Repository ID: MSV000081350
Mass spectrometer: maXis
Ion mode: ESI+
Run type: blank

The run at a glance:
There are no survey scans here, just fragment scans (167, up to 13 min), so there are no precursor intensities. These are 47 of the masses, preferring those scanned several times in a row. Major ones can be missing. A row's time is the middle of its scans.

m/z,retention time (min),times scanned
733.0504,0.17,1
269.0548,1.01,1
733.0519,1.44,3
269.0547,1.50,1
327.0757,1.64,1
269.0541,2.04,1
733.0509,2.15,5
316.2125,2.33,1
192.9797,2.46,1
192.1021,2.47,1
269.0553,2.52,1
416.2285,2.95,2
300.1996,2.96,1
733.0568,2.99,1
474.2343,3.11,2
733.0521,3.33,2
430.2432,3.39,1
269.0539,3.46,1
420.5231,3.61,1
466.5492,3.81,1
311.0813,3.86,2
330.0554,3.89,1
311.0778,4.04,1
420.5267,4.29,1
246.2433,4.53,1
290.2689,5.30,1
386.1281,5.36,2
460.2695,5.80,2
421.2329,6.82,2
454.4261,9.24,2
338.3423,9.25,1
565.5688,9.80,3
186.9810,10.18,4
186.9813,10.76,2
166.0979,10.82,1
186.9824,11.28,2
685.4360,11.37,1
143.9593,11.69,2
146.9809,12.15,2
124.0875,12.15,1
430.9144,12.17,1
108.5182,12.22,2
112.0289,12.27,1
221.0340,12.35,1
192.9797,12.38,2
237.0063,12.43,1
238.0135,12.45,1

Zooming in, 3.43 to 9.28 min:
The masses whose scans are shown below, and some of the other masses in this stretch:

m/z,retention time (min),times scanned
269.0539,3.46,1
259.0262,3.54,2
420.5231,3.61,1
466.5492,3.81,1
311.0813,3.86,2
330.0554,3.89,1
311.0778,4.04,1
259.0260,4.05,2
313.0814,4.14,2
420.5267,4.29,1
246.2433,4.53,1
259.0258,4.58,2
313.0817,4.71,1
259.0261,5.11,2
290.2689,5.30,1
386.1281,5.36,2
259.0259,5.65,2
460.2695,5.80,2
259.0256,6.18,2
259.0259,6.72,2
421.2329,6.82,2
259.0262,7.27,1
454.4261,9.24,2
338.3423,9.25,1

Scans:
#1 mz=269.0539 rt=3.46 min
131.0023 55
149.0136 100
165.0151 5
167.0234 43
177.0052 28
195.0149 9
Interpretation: Likely metal adduct ion.

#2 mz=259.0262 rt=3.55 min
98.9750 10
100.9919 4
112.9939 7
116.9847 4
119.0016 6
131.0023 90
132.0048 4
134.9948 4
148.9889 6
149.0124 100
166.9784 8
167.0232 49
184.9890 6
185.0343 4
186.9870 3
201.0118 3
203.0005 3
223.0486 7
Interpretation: Likely metal adduct ion.

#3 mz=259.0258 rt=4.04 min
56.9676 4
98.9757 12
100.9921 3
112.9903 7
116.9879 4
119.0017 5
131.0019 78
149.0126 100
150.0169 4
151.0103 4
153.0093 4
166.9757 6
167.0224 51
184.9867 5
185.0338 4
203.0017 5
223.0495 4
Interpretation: Likely metal adduct ion.

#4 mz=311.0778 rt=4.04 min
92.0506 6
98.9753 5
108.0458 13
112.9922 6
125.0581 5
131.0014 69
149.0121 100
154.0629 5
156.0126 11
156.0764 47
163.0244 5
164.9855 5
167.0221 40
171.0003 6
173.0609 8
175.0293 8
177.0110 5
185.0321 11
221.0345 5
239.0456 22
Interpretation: Tentatively Sulfadimethoxine, COc1cc(NS(=O)(=O)c2ccc(N)cc2)nc(OC)n1 or a related isomer (C12H14N4O4S, [M+H]+).
Assigned peaks:
92.0506 = C6H6N+
98.9753 = H3O4S+
156.0764 = C6H10N3O2+
177.0110 = C8H5N2OS+
221.0345 = C5H9N4O4S+ loss of C7H6
Candidates for C12H14N4O4S [M+H]+, with the chance of each:
0.18 Sulfadimethoxine, COc1cc(NS(=O)(=O)c2ccc(N)cc2)nc(OC)n1
0.82 something else

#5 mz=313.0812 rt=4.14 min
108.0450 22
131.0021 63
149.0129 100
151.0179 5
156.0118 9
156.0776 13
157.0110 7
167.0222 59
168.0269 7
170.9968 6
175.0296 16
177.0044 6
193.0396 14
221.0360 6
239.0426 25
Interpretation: Likely metal adduct ion.

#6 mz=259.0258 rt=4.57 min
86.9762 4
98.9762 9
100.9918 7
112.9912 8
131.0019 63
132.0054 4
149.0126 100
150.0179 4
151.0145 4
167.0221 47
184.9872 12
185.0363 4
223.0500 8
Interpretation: Likely metal adduct ion.

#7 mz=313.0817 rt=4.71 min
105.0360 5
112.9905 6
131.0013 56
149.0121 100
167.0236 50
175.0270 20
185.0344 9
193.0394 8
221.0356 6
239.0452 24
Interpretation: Likely metal adduct ion.

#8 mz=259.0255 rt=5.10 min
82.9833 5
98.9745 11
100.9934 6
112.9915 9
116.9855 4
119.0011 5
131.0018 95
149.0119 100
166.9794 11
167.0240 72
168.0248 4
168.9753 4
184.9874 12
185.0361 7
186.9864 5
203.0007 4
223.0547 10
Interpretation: Likely metal adduct ion.

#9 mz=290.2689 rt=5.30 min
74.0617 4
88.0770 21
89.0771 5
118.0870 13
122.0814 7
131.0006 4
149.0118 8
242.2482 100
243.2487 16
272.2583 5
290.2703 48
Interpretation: Ion C16H36NO3+, likely [M+H]+ of C16H35NO3; structure open.
Assigned peaks:
118.0870 = C5H12NO2+
122.0814 = C4H12NO3+
242.2482 = C15H32NO+ loss of CH4O2
272.2583 = C16H34NO2+ loss of H2O
290.2703 = C16H36NO3+ (precursor)
Candidates for C16H35NO3 [M+H]+, with the chance of each:
0.46 N,N-bis(2-hydroxyethyl)dodecan-1-amine oxide, CCCCCCCCCCCC[N+]([O-])(CCO)CCO
0.54 something else

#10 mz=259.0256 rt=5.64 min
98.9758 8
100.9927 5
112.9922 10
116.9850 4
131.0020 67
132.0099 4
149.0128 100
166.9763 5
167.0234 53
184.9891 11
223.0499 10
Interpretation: Likely metal adduct ion.

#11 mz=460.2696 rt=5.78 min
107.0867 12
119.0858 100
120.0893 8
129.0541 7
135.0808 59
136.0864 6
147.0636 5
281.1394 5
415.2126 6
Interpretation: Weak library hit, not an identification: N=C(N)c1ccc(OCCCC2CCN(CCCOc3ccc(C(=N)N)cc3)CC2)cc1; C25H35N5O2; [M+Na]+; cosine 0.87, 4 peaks.

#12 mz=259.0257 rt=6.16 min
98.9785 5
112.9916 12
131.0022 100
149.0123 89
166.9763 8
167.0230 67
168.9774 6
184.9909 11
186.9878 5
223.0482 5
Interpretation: Likely metal adduct ion.

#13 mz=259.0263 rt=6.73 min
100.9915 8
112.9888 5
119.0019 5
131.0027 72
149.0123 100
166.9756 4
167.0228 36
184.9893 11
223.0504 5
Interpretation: Likely metal adduct ion.

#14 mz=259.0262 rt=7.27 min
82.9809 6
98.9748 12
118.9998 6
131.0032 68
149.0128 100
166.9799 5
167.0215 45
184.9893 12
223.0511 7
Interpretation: Likely metal adduct ion.

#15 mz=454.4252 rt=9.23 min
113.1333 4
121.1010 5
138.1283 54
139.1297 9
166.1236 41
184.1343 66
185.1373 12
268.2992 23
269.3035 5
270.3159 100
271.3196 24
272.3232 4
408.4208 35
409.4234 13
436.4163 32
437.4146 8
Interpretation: Tentatively 10-(octadecylamino)-10-oxodecanoic acid, CCCCCCCCCCCCCCCCCCNC(=O)CCCCCCCCC(=O)O or a related isomer (C28H55NO3, [M+H]+).
Assigned peaks:
121.1010 = C9H13+
138.1283 = C9H16N+
166.1236 = C10H16NO+
184.1343 = C10H18NO2+
268.2992 = C18H38N+
270.3159 = C18H40N+
408.4208 = C27H54NO+ loss of CH2O2
436.4163 = C28H54NO2+ loss of H2O

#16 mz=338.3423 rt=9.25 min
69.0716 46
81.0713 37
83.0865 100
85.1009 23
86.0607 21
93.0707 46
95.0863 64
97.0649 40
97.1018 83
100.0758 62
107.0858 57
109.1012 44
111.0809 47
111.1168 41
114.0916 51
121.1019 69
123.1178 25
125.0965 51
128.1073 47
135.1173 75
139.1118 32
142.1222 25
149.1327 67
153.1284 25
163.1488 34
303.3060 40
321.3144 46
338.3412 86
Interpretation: Ion C22H44NO+, likely [M+H]+ of C22H43NO; structure open. Likely class: Fatty Acyls.
Assigned peaks:
83.0865 = C6H11+
85.1009 = C6H13+
86.0607 = C4H8NO+
93.0707 = C7H9+
95.0863 = C7H11+
97.0649 = C6H9O+
97.1018 = C7H13+
100.0758 = C5H10NO+
107.0858 = C8H11+
109.1012 = C8H13+
111.0809 = C7H11O+
111.1168 = C8H15+
114.0916 = C6H12NO+
121.1019 = C9H13+
123.1178 = C9H15+
125.0965 = C8H13O+
128.1073 = C7H14NO+
135.1173 = C10H15+
139.1118 = C9H15O+
142.1222 = C8H16NO+
149.1327 = C11H17+
153.1284 = C10H17O+
163.1488 = C12H19+
303.3060 = C22H39+ loss of H2O + NH3
321.3144 = C22H41O+ loss of NH3
338.3412 = C22H44NO+ (precursor)

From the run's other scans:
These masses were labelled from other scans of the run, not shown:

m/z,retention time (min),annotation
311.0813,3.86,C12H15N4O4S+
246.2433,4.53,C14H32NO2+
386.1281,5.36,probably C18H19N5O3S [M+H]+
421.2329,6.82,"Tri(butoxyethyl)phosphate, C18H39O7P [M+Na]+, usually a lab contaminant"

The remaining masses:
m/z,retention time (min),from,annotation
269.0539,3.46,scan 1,probably a metal adduct ion
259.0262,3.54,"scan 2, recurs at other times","probably a metal adduct ion (perhaps background, or a peak's tail)"
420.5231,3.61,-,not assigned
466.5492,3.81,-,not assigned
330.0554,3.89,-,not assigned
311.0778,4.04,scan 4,"tentatively Sulfadimethoxine or an isomer, C12H14N4O4S [M+H]+, often an added standard"
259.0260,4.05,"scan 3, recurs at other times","probably a metal adduct ion (perhaps background, or a peak's tail)"
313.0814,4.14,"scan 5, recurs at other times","probably a metal adduct ion (perhaps background, or a peak's tail)"
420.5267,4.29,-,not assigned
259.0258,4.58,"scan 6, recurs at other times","probably a metal adduct ion (perhaps background, or a peak's tail)"
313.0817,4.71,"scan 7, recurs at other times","probably a metal adduct ion (perhaps background, or a peak's tail)"
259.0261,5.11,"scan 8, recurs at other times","probably a metal adduct ion (perhaps background, or a peak's tail)"
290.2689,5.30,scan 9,probably C16H35NO3 [M+H]+
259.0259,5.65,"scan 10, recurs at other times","probably a metal adduct ion (perhaps background, or a peak's tail)"
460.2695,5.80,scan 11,not assigned
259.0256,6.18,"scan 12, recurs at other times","probably a metal adduct ion (perhaps background, or a peak's tail)"
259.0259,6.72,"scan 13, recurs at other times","probably a metal adduct ion (perhaps background, or a peak's tail)"
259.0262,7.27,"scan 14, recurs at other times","probably a metal adduct ion (perhaps background, or a peak's tail)"
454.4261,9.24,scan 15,"tentatively 10-(octadecylamino)-10-oxodecanoic acid or an isomer, C28H55NO3 [M+H]+, usually a lab contaminant"
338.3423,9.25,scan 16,probably C22H43NO [M+H]+